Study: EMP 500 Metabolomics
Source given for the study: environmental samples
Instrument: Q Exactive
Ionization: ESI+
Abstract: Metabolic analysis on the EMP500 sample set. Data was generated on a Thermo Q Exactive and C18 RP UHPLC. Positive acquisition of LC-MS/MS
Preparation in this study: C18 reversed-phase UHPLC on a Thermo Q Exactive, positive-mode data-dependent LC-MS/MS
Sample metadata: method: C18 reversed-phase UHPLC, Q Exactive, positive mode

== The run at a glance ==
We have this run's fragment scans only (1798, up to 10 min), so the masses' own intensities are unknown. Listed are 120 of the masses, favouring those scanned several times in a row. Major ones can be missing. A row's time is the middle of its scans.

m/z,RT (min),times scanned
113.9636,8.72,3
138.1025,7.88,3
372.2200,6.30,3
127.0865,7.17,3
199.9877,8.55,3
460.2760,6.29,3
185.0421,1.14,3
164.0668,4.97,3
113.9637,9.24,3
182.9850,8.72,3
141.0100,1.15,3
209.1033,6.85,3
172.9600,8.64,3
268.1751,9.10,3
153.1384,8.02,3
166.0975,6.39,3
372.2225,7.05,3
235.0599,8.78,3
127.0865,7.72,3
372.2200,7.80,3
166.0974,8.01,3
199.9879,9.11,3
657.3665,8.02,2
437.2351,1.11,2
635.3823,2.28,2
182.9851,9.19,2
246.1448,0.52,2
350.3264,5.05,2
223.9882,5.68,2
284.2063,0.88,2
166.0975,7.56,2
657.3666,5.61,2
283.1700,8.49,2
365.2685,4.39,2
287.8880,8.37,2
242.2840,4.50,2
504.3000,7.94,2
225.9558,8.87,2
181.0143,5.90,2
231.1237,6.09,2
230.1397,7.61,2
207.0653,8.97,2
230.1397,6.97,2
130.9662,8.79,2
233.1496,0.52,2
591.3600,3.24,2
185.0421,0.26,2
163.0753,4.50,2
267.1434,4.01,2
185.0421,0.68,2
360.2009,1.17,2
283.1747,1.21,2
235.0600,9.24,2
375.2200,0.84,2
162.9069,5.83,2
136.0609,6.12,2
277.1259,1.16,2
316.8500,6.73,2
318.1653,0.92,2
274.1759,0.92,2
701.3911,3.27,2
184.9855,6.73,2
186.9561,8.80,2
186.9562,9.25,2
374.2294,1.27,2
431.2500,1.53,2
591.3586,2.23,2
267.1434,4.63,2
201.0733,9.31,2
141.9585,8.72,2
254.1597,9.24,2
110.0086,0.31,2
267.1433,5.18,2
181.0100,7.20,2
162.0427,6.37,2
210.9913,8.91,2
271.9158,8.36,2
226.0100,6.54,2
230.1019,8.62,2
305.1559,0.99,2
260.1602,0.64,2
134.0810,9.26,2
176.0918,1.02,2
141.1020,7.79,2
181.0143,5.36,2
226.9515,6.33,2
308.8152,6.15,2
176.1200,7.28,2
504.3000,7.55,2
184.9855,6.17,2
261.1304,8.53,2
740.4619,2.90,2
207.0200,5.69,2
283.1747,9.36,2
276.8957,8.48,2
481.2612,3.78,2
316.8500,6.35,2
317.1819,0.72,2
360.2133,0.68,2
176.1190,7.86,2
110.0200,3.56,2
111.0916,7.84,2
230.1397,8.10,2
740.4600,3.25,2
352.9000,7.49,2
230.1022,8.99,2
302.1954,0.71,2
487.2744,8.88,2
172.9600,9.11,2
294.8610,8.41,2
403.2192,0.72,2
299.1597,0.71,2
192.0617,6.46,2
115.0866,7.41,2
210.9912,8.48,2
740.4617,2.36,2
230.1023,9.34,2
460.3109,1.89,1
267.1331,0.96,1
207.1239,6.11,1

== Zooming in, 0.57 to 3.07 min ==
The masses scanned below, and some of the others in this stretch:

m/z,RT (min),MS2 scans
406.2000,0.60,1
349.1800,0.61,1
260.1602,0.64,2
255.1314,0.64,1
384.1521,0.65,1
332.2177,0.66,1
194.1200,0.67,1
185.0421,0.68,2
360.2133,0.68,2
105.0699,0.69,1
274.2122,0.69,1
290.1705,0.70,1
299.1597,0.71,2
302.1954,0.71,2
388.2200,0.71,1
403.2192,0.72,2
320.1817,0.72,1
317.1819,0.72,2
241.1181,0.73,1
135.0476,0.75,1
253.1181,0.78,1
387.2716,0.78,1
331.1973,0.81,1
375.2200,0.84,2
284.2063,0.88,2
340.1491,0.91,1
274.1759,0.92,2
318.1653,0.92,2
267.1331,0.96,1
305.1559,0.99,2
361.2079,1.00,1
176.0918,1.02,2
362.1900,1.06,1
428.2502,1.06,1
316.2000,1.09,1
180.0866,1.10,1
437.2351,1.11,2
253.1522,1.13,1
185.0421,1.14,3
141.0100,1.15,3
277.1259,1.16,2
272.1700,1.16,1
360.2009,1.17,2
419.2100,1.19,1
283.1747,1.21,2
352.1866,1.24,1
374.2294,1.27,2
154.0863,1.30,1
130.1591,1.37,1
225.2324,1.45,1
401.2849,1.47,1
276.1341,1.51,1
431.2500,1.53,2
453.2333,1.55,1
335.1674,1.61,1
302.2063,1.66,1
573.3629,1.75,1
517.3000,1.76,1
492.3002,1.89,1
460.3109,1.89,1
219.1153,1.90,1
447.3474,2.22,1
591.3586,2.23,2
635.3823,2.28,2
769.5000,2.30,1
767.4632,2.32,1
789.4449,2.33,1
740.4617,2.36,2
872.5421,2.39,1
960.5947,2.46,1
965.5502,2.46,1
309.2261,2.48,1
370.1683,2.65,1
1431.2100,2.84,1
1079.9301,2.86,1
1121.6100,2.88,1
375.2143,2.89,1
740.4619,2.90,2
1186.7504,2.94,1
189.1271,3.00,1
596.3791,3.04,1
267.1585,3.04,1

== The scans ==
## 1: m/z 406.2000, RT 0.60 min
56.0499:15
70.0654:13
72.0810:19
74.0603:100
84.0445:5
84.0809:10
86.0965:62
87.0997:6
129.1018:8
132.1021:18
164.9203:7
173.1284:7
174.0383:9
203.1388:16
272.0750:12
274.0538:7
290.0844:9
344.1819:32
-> Fragments with one fitting formula: 173.1284 C8H17N2O2+, 132.1021 C6H14NO2+, 86.0965 C5H12N+, 84.0809 C5H10N+, 84.0445 C4H6NO+, 74.0603 C3H8NO+, 72.0810 C4H10N+, 70.0654 C4H8N+, 56.0499 C3H6N+. Tentative formulas, best first: C17H32N3O6S+, score 0.31. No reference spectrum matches.

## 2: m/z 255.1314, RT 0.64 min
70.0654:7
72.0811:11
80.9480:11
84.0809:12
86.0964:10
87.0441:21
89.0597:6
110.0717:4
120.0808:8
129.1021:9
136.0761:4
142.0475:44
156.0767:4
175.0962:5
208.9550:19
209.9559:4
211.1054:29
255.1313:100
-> Ion C10H20N2NaO4+, likely [M+Na]+ of C10H20N2O4; structure open. Estimated probability 0.93. Likely class: Carboxylic acids and derivatives.
Annotated peaks: m/z 255.1313 precursor; m/z 211.1054 C8H16N2NaO3+; m/z 175.0962 C8H15O4+; m/z 142.0475 C4H9NNaO3+; m/z 136.0761 C8H10NO+; m/z 129.1021 C6H13N2O+; m/z 120.0808 C8H10N+; m/z 89.0597 C4H9O2+; m/z 87.0441 C4H7O2+; m/z 86.0964 C5H12N+; m/z 84.0809 C5H10N+; m/z 72.0811 C4H10N+; m/z 70.0654 C4H8N+

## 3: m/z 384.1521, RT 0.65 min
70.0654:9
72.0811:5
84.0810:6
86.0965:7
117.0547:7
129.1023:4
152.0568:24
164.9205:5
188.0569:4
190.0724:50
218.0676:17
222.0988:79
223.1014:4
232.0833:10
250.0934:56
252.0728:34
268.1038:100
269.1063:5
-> Losses from the precursor: C6H10O5 to 222.0988. Fragments with one fitting formula: 117.0547 C5H9O3+, 86.0965 C5H12N+, 84.0810 C5H10N+, 70.0654 C4H8N+. Formula: undetermined. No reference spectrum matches.

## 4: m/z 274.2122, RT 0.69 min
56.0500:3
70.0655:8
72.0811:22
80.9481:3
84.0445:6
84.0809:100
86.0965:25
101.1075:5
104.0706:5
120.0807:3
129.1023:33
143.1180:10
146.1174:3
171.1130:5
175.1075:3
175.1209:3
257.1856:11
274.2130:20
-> [M+H]+ of C13H27N3O3; a weak lead is 6-amino-2-[[(2S)-2-aminoheptanoyl]amino]hexanoic acid, CCCCCC(N)C(=O)NC(CCCCN)C(=O)O or something close to it. Estimated probability 0.51. Likely class: Carboxylic acids and derivatives.
Annotated peaks: m/z 274.2130 precursor; m/z 257.1856 C13H25N2O3+; m/z 171.1130 C8H15N2O2+; m/z 143.1180 C7H15N2O+; m/z 129.1023 C6H13N2O+; m/z 104.0706 C4H10NO2+; m/z 101.1075 C5H13N2+; m/z 86.0965 C5H12N+; m/z 84.0809 C5H10N+; m/z 84.0445 C4H6NO+; m/z 72.0811 C4H10N+; m/z 70.0655 C4H8N+

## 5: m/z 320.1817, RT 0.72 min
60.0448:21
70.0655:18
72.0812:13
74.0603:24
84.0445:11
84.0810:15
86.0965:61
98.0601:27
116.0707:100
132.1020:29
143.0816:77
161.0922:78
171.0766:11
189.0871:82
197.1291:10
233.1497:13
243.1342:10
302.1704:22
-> Ion C13H26N3O6+, likely [M+H]+ of C13H25N3O6; structure open. Estimated probability 0.99. Likely class: Carboxylic acids and derivatives.
Annotated peaks: m/z 302.1704 C13H24N3O5+; m/z 243.1342 C11H19N2O4+; m/z 233.1497 C10H21N2O4+; m/z 197.1291 C10H17N2O2+; m/z 189.0871 C7H13N2O4+; m/z 171.0766 C7H11N2O3+; m/z 161.0922 C6H13N2O3+; m/z 143.0816 C6H11N2O2+; m/z 132.1020 C6H14NO2+; m/z 116.0707 C5H10NO2+; m/z 98.0601 C5H8NO+; m/z 86.0965 C5H12N+; m/z 84.0810 C5H10N+; m/z 84.0445 C4H6NO+; m/z 74.0603 C3H8NO+; m/z 72.0812 C4H10N+; m/z 70.0655 C4H8N+; m/z 60.0448 C2H6NO+
Structure candidates for C13H25N3O6 [M+H]+, most likely first: Ser-Thr-Ile, CCC(C)C(NC(=O)C(NC(=O)C(N)CO)C(C)O)C(=O)O: 11%; Ser-Thr-Leu, CC(C)CC(NC(=O)C(NC(=O)C(N)CO)C(C)O)C(=O)O: 9%; not listed: 80%

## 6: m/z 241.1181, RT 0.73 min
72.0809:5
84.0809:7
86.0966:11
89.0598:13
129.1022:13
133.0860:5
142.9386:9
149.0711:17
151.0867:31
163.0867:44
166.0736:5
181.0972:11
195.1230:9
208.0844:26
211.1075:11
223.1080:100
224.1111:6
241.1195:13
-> Ion C11H17N2O4+, likely [M+H]+ of C11H16N2O4; structure open. Estimated probability 0.95. Likely class: Benzene and substituted derivatives.
Annotated peaks: m/z 241.1195 precursor; m/z 223.1080 C11H15N2O3+; m/z 211.1075 C10H15N2O3+; m/z 208.0844 C10H12N2O3+•; m/z 181.0972 C9H13N2O2+; m/z 163.0867 C9H11N2O+; m/z 151.0867 C8H11N2O+; m/z 149.0711 C8H9N2O+; m/z 129.1022 C6H13N2O+; m/z 89.0598 C4H9O2+; m/z 86.0966 C5H12N+; m/z 84.0809 C5H10N+; m/z 72.0809 C4H10N+

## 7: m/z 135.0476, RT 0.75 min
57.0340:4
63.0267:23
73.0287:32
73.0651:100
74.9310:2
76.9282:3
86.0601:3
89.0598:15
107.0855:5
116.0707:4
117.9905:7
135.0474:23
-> Ion C5H11O2S+, likely [M+H]+ of C5H10O2S; structure open. Estimated probability 0.88.
Annotated peaks: m/z 135.0474 precursor; m/z 89.0598 C4H9O2+; m/z 73.0651 C4H9O+; m/z 73.0287 C3H5O2+; m/z 63.0267 C2H7S+

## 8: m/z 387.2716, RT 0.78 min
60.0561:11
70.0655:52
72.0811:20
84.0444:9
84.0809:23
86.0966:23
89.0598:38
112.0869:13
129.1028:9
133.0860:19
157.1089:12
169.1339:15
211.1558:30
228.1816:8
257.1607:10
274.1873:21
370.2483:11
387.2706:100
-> Ion C17H35N6O4+, likely [M+H]+ of C17H34N6O4; structure open. Estimated probability 0.96. Likely class: Polypeptides.
Annotated peaks: m/z 387.2706 precursor; m/z 274.1873 C11H24N5O3+; m/z 257.1607 C11H21N4O3+; m/z 228.1816 C10H22N5O+; m/z 211.1558 C10H19N4O+; m/z 169.1339 C9H17N2O+; m/z 157.1089 C6H13N4O+; m/z 129.1028 C6H13N2O+; m/z 112.0869 C5H10N3+; m/z 86.0966 C5H12N+; m/z 84.0809 C5H10N+; m/z 84.0444 C4H6NO+; m/z 72.0811 C4H10N+; m/z 70.0655 C4H8N+

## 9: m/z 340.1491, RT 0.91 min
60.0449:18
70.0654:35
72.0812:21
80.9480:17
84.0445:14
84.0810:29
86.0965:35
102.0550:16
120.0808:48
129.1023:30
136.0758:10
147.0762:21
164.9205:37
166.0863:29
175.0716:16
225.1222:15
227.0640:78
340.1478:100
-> Tentative composition C13H23N3NaO6+. This ion alone may not settle the call. Estimated probability 0.53.
Annotated peaks: m/z 340.1478 precursor; m/z 227.0640 C7H12N2NaO5+; m/z 175.0716 C6H11N2O4+; m/z 166.0863 C9H12NO2+; m/z 147.0762 C5H11N2O3+; m/z 136.0758 C8H10NO+; m/z 129.1023 C6H13N2O+; m/z 120.0808 C8H10N+; m/z 102.0550 C4H8NO2+; m/z 86.0965 C5H12N+; m/z 84.0810 C5H10N+; m/z 84.0445 C4H6NO+; m/z 72.0812 C4H10N+; m/z 70.0654 C4H8N+; m/z 60.0449 C2H6NO+

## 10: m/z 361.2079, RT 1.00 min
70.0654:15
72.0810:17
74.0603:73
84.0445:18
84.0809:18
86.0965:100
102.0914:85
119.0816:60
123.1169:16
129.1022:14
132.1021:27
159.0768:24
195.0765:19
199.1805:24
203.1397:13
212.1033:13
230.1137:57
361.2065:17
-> Ion C15H29N4O6+, likely [M+H]+ of C15H28N4O6; structure open. Estimated probability 0.92.
Annotated peaks: m/z 361.2065 precursor; m/z 230.1137 C9H16N3O4+; m/z 212.1033 C9H14N3O3+; m/z 203.1397 C9H19N2O3+; m/z 199.1805 C11H23N2O+; m/z 195.0765 C9H11N2O3+; m/z 159.0768 C6H11N2O3+; m/z 132.1021 C6H14NO2+; m/z 129.1022 C6H13N2O+; m/z 123.1169 C9H15+; m/z 119.0816 C4H11N2O2+; m/z 102.0914 C5H12NO+; m/z 86.0965 C5H12N+; m/z 84.0809 C5H10N+; m/z 84.0445 C4H6NO+; m/z 74.0603 C3H8NO+; m/z 72.0810 C4H10N+; m/z 70.0654 C4H8N+

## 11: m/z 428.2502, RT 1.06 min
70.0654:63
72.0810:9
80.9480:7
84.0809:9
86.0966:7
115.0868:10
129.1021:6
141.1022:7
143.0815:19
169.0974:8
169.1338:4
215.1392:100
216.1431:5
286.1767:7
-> Ion C19H34N5O6+, likely [M+H]+ of C19H33N5O6; structure open. Estimated probability 0.94.
Annotated peaks: m/z 286.1767 C13H24N3O4+; m/z 215.1392 C10H19N2O3+; m/z 169.0974 C8H13N2O2+; m/z 143.0815 C6H11N2O2+; m/z 141.1022 C7H13N2O+; m/z 129.1021 C6H13N2O+; m/z 115.0868 C5H11N2O+; m/z 86.0966 C5H12N+; m/z 84.0809 C5H10N+; m/z 72.0810 C4H10N+; m/z 70.0654 C4H8N+
Structure candidates for C19H33N5O6 [M+H]+, most likely first: CC(C)C(NC(=O)C1CCCN1C(=O)C(NC(=O)C(N)CC(N)=O)C(C)C)C(=O)O (in silico): 8%; CC(N)C(=O)NC(C)C(=O)NC(C)C(=O)N1CCCC1C(=O)NC(C(=O)O)C(C)C: 5%; not listed: 87%

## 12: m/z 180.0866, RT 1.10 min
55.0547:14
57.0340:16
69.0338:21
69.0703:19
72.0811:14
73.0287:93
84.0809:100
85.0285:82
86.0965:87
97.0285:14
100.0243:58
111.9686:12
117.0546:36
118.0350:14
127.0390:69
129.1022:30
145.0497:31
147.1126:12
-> Composition C6H14NO5+; not identified further. Estimated probability 1.00.
Annotated peaks: m/z 145.0497 C6H9O4+; m/z 127.0390 C6H7O3+; m/z 117.0546 C5H9O3+; m/z 97.0285 C5H5O2+; m/z 85.0285 C4H5O2+; m/z 73.0287 C3H5O2+; m/z 69.0703 C5H9+; m/z 69.0338 C4H5O+; m/z 57.0340 C3H5O+; m/z 55.0547 C4H7+

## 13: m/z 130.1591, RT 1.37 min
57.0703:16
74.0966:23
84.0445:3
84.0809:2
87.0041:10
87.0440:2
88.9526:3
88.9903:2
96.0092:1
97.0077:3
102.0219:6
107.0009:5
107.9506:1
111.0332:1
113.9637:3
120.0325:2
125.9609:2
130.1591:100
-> Composition C8H20N+; not identified further. Estimated probability 0.99. Likely class: Organonitrogen compounds.
Annotated peaks: m/z 130.1591 precursor; m/z 74.0966 C4H12N+; m/z 57.0703 C4H9+

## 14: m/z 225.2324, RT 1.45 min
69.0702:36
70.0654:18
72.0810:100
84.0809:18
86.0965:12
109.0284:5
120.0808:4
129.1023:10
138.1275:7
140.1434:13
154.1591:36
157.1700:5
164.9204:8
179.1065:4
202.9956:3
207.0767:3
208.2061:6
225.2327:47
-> Ion C14H29N2+, likely [M+H]+ of C14H28N2; structure open. Estimated probability 0.95. Likely class: Organonitrogen compounds.
Annotated peaks: m/z 225.2327 precursor; m/z 208.2061 C14H26N+; m/z 157.1700 C9H21N2+; m/z 154.1591 C10H20N+; m/z 140.1434 C9H18N+; m/z 138.1275 C9H16N+; m/z 86.0965 C5H12N+; m/z 84.0809 C5H10N+; m/z 72.0810 C4H10N+; m/z 70.0654 C4H8N+; m/z 69.0702 C5H9+

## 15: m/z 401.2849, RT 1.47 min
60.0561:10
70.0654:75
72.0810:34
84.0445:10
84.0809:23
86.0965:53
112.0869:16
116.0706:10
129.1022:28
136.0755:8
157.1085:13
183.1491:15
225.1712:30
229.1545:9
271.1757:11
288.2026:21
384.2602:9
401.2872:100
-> Ion C18H37N6O4+, likely [M+H]+ of C18H36N6O4; structure open. Estimated probability 0.98. Likely class: Polypeptides.
Annotated peaks: m/z 401.2872 precursor; m/z 384.2602 C18H34N5O4+; m/z 288.2026 C12H26N5O3+; m/z 271.1757 C12H23N4O3+; m/z 229.1545 C11H21N2O3+; m/z 225.1712 C11H21N4O+; m/z 183.1491 C10H19N2O+; m/z 157.1085 C6H13N4O+; m/z 136.0755 C8H10NO+; m/z 129.1022 C6H13N2O+; m/z 116.0706 C5H10NO2+; m/z 112.0869 C5H10N3+; m/z 86.0965 C5H12N+; m/z 84.0809 C5H10N+; m/z 84.0445 C4H6NO+; m/z 72.0810 C4H10N+; m/z 70.0654 C4H8N+
Structure candidates for C18H36N6O4 [M+H]+, most likely first: Arg-Ile-Ile, CCC(C)C(NC(=O)C(NC(=O)C(N)CCCN=C(N)N)C(C)CC)C(=O)O: 8%; Arg-Ile-Leu, CCC(C)C(NC(=O)C(N)CCCN=C(N)N)C(=O)NC(CC(C)C)C(=O)O: 4%; Arg-Leu-Ile, CCC(C)C(NC(=O)C(CC(C)C)NC(=O)C(N)CCCN=C(N)N)C(=O)O: 4%; not listed: 84%

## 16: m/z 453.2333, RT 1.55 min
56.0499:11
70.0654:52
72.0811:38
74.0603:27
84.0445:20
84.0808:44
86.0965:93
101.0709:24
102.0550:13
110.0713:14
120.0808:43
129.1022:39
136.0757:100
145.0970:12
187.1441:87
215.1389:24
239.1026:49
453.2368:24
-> Ion C21H33N4O7+, likely [M+H]+ of C21H32N4O7; structure open. Estimated probability 0.98. Likely class: Polypeptides.
Annotated peaks: m/z 453.2368 precursor; m/z 239.1026 C11H15N2O4+; m/z 215.1389 C10H19N2O3+; m/z 187.1441 C9H19N2O2+; m/z 145.0970 C6H13N2O2+; m/z 136.0757 C8H10NO+; m/z 129.1022 C6H13N2O+; m/z 120.0808 C8H10N+; m/z 110.0713 C5H8N3+; m/z 102.0550 C4H8NO2+; m/z 101.0709 C4H9N2O+; m/z 86.0965 C5H12N+; m/z 84.0808 C5H10N+; m/z 84.0445 C4H6NO+; m/z 74.0603 C3H8NO+; m/z 72.0811 C4H10N+; m/z 70.0654 C4H8N+; m/z 56.0499 C3H6N+

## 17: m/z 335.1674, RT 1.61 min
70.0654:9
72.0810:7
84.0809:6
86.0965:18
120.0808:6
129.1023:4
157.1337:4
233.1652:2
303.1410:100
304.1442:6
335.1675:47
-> Losses from the precursor: CH4O to 303.1410. Fragments with one fitting formula: 120.0808 C8H10N+, 86.0965 C5H12N+, 84.0809 C5H10N+, 72.0810 C4H10N+, 70.0654 C4H8N+. Formula: undetermined. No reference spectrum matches.

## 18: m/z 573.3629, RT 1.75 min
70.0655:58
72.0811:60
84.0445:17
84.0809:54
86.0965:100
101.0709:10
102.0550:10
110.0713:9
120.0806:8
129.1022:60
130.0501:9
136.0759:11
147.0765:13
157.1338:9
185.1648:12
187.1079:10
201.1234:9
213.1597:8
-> Fragments with one fitting formula: 157.1338 C8H17N2O+, 147.0765 C5H11N2O3+, 136.0759 C8H10NO+, 130.0501 C5H8NO3+, 129.1022 C6H13N2O+, 120.0806 C8H10N+, 110.0713 C5H8N3+, 102.0550 C4H8NO2+, 101.0709 C4H9N2O+, 86.0965 C5H12N+, 84.0809 C5H10N+, 84.0445 C4H6NO+, 72.0811 C4H10N+, 70.0655 C4H8N+. Formula: undetermined. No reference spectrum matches.

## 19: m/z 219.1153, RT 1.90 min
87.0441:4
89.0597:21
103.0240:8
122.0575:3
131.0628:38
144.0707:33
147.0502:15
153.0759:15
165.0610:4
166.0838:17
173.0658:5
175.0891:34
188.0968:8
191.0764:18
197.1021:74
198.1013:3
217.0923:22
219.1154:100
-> Fragments with one fitting formula: 89.0597 C4H9O2+, 87.0441 C4H7O2+. Formula: undetermined. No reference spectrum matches.

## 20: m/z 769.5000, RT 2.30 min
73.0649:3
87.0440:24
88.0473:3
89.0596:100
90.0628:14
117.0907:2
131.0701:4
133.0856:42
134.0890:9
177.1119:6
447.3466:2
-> Fragments with one fitting formula: 89.0596 C4H9O2+, 87.0440 C4H7O2+. Formula: undetermined. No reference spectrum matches.

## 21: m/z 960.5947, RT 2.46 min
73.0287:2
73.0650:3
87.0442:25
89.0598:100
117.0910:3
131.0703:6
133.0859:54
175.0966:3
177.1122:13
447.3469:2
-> [M+NH4]+ of C42H86O22, probably OCCOCCOCCOCCOCCOCCOCCOCCOCCOCCOCCOCCOCCOCCOCCOCCOCCOCCOCCOCCOCCO. Estimated probability 0.77. Likely class: Organooxygen compounds.
Annotated peaks: m/z 177.1122 C8H17O4+ from *CCOCCOCCOCCO; m/z 131.0703 C6H11O3+; m/z 89.0598 C4H9O2+ from *CCOCCO; m/z 87.0442 C4H7O2+
Structure candidates for C42H86O22 [M+NH4]+, most likely first: OCCOCCOCCOCCOCCOCCOCCOCCOCCOCCOCCOCCOCCOCCOCCOCCOCCOCCOCCOCCOCCO: 77%; not listed: 23%

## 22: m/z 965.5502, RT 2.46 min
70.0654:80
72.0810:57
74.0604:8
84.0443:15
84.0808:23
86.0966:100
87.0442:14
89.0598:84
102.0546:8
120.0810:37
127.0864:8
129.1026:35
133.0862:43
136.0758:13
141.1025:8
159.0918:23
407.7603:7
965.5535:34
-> Elutes with scan 21, and together they fit one molecule, C42H86O22, as [M+NH4]+ there and [M+Na]+ here. Going by this scan only: Fragments with one fitting formula: 159.0918 C10H11N2+, 141.1025 C7H13N2O+, 136.0758 C8H10NO+, 129.1026 C6H13N2O+, 127.0864 C6H11N2O+, 120.0810 C8H10N+, 102.0546 C4H8NO2+, 89.0598 C4H9O2+, 87.0442 C4H7O2+, 86.0966 C5H12N+, 84.0808 C5H10N+, 84.0443 C4H6NO+, 74.0604 C3H8NO+, 72.0810 C4H10N+, 70.0654 C4H8N+. Formula: undetermined. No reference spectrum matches.

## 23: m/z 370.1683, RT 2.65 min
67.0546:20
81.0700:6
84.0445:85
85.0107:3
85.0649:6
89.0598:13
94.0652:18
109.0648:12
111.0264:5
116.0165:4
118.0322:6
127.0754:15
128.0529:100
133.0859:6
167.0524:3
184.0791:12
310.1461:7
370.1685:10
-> Ion C18H28NO5S+, likely [M+H]+ of C18H27NO5S; structure open. Estimated probability 0.83.
Annotated peaks: m/z 370.1685 precursor; m/z 310.1461 C16H24NO3S+; m/z 184.0791 C9H14NOS+; m/z 128.0529 C6H10NS+; m/z 127.0754 C7H11O2+; m/z 118.0322 C4H8NOS+; m/z 116.0165 C4H6NOS+; m/z 111.0264 C6H7S+; m/z 109.0648 C7H9O+; m/z 94.0652 C6H8N+; m/z 85.0649 C5H9O+; m/z 84.0445 C4H6NO+; m/z 81.0700 C6H9+; m/z 67.0546 C5H7+

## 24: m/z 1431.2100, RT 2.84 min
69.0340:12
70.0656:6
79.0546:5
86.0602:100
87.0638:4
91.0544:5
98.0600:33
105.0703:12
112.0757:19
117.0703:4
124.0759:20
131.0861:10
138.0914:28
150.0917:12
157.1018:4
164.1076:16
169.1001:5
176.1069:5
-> Fragments with one fitting formula: 164.1076 C10H14NO+, 150.0917 C9H12NO+, 138.0914 C8H12NO+, 131.0861 C10H11+, 124.0759 C7H10NO+, 112.0757 C6H10NO+, 105.0703 C8H9+, 98.0600 C5H8NO+, 91.0544 C7H7+, 86.0602 C4H8NO+, 79.0546 C6H7+, 70.0656 C4H8N+, 69.0340 C4H5O+. Formula: undetermined. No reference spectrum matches.

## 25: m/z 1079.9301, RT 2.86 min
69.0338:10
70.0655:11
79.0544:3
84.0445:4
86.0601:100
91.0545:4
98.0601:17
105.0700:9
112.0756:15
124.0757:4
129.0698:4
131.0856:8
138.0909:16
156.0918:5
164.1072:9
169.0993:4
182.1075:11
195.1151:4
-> Fragments with one fitting formula: 164.1072 C10H14NO+, 131.0856 C10H11+, 112.0756 C6H10NO+, 105.0700 C8H9+, 98.0601 C5H8NO+, 86.0601 C4H8NO+, 70.0655 C4H8N+, 69.0338 C4H5O+. Formula: undetermined. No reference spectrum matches.

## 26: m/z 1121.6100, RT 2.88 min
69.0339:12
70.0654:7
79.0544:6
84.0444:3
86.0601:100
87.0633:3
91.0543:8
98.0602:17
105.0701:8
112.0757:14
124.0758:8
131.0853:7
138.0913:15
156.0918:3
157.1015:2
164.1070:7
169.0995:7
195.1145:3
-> Fragments with one fitting formula: 164.1070 C10H14NO+, 138.0913 C8H12NO+, 131.0853 C10H11+, 124.0758 C7H10NO+, 112.0757 C6H10NO+, 105.0701 C8H9+, 98.0602 C5H8NO+, 91.0543 C7H7+, 86.0601 C4H8NO+, 79.0544 C6H7+, 70.0654 C4H8N+, 69.0339 C4H5O+. Formula: undetermined. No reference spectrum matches.

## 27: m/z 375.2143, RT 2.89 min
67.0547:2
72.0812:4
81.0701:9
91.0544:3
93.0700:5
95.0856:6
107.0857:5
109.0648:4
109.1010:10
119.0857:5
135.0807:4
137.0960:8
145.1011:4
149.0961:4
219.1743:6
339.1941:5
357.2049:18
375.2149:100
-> Ion C20H32NaO5+, likely [M+Na]+ of C20H32O5; structure open. Estimated probability 1.00.
Annotated peaks: m/z 375.2149 precursor; m/z 357.2049 C20H30NaO4+; m/z 219.1743 C15H23O+; m/z 149.0961 C10H13O+; m/z 145.1011 C11H13+; m/z 137.0960 C9H13O+; m/z 135.0807 C9H11O+; m/z 119.0857 C9H11+; m/z 109.1010 C8H13+; m/z 109.0648 C7H9O+; m/z 107.0857 C8H11+; m/z 95.0856 C7H11+; m/z 93.0700 C7H9+; m/z 91.0544 C7H7+; m/z 81.0701 C6H9+; m/z 67.0547 C5H7+
Structure candidates for C20H32O5 [M+Na]+, most likely first: PGI2, CCCCCC(O)C=CC1C(O)CC2OC(=CCCCC(=O)O)CC21: 31%; Grayanotoxin II, C=C1C2CCC3C(O)C2(CC(O)C2(O)C1CC(O)C2(C)C)CC3(C)O: 10%; not listed: 59%

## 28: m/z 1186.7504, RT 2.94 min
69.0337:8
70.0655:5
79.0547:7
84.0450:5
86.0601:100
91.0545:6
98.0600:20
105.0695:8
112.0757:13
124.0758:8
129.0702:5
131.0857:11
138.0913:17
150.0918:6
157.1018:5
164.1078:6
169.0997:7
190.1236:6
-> Fragments with one fitting formula: 150.0918 C9H12NO+, 138.0913 C8H12NO+, 131.0857 C10H11+, 124.0758 C7H10NO+, 112.0757 C6H10NO+, 105.0695 C8H9+, 98.0600 C5H8NO+, 91.0545 C7H7+, 86.0601 C4H8NO+, 84.0450 C4H6NO+, 79.0547 C6H7+, 70.0655 C4H8N+, 69.0337 C4H5O+. Formula: undetermined. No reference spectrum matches.

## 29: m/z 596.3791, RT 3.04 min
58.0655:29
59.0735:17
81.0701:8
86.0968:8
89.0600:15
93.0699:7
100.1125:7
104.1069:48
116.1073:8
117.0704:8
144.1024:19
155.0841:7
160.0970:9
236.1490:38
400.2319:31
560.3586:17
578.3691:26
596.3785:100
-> Tentative composition C32H54NO9+. Estimated probability 0.63.
Annotated peaks: m/z 596.3785 precursor; m/z 578.3691 C32H52NO8+; m/z 560.3586 C32H50NO7+; m/z 400.2319 C20H34NO7+; m/z 236.1490 C10H22NO5+; m/z 160.0970 C7H14NO3+; m/z 144.1024 C7H14NO2+; m/z 117.0704 C9H9+; m/z 116.1073 C6H14NO+; m/z 104.1069 C5H14NO+; m/z 100.1125 C6H14N+; m/z 93.0699 C7H9+; m/z 86.0968 C5H12N+; m/z 81.0701 C6H9+; m/z 58.0655 C3H8N+

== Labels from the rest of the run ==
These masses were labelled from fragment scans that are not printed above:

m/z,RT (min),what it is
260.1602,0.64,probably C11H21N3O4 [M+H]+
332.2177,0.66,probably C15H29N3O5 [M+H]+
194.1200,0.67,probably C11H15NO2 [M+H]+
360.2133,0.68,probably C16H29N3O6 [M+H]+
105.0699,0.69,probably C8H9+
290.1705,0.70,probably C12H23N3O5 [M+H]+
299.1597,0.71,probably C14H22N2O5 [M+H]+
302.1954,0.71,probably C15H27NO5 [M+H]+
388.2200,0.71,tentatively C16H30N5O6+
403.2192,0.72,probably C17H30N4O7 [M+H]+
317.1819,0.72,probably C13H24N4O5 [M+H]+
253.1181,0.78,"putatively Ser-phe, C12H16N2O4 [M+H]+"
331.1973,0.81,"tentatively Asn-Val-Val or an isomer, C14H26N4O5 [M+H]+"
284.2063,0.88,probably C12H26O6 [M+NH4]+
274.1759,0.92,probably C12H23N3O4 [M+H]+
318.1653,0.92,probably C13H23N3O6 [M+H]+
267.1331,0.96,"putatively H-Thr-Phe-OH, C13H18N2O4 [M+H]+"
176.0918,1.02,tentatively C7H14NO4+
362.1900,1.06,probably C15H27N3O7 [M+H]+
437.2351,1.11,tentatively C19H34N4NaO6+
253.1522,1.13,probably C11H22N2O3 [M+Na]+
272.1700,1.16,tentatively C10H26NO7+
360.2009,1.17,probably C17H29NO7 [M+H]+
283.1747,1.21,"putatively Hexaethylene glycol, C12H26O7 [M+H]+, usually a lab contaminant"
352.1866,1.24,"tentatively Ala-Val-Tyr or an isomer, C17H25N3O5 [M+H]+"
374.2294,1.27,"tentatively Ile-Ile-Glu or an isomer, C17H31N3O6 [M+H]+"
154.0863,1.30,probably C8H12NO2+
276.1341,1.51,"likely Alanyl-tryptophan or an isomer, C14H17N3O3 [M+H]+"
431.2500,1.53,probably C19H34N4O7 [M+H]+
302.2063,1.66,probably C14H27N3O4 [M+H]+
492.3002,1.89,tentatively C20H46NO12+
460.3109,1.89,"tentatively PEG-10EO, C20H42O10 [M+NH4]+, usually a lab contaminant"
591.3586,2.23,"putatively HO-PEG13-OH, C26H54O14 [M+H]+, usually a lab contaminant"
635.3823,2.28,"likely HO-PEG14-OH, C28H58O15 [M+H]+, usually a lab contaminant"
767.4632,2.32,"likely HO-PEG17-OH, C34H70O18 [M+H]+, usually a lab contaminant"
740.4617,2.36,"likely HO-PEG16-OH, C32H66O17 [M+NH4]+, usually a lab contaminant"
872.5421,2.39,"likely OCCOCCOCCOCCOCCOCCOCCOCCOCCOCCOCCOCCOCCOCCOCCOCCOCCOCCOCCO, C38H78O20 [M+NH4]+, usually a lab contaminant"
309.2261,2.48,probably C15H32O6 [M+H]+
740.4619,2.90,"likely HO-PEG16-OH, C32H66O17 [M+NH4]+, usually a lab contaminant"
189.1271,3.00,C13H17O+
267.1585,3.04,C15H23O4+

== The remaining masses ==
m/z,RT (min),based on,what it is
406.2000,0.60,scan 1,unknown
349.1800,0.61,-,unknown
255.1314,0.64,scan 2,probably C10H20N2O4 [M+Na]+
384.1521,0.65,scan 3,unknown
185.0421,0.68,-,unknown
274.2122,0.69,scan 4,"tentatively 6-amino-2-[[(2S)-2-aminoheptanoyl]amino]hexanoic acid or an isomer, C13H27N3O3 [M+H]+"
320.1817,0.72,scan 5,probably C13H25N3O6 [M+H]+
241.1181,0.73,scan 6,probably C11H16N2O4 [M+H]+
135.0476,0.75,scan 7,probably C5H10O2S [M+H]+
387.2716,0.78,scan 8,probably C17H34N6O4 [M+H]+
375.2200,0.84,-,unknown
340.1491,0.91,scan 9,tentatively C13H23N3NaO6+
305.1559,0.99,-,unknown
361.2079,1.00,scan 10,probably C15H28N4O6 [M+H]+
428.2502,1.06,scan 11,probably C19H33N5O6 [M+H]+
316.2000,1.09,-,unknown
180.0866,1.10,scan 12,C6H14NO5+
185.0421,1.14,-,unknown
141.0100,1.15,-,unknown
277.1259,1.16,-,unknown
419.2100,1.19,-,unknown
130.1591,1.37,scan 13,C8H20N+
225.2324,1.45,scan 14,probably C14H28N2 [M+H]+
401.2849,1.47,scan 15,probably C18H36N6O4 [M+H]+
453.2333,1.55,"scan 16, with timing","probably C21H32N4O7 [M+H]+, though it may just be [M+Na]+ of the molecule that gives 431.2500 (C19H34N4O7)"
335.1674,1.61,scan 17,unknown
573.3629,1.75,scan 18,unknown
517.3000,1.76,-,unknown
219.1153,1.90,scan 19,unknown
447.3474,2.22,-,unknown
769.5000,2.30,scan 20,unknown
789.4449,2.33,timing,"probably [M+Na]+ of the molecule that gives 767.4632 (likely HO-PEG17-OH), usually a lab contaminant"
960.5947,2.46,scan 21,"likely OCCOCCOCCOCCOCCOCCOCCOCCOCCOCCOCCOCCOCCOCCOCCOCCOCCOCCOCCOCCOCCO, C42H86O22 [M+NH4]+, usually a lab contaminant"
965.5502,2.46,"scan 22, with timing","probably [M+Na]+ of the molecule that gives 960.5947 (C42H86O22), usually a lab contaminant"
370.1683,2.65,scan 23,probably C18H27NO5S [M+H]+
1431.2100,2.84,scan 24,unknown
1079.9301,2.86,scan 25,unknown
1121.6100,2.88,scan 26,unknown
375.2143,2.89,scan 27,probably C20H32O5 [M+Na]+
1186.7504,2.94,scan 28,unknown
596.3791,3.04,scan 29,tentatively C32H54NO9+

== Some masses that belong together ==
- At 2.32 min, 2 masses probably come from one molecule, likely HO-PEG17-OH (C34H70O18), usually a lab contaminant: 767.4632 [M+H]+ and 789.4449 [M+Na]+.
- At 2.46 min, 2 masses probably come from one molecule, likely OCCOCCOCCOCCOCCOCCOCCOCCOCCOCCOCCOCCOCCOCCOCCOCCOCCOCCOCCOCCOCCO (C42H86O22), usually a lab contaminant: 960.5947 [M+NH4]+ and 965.5502 [M+Na]+.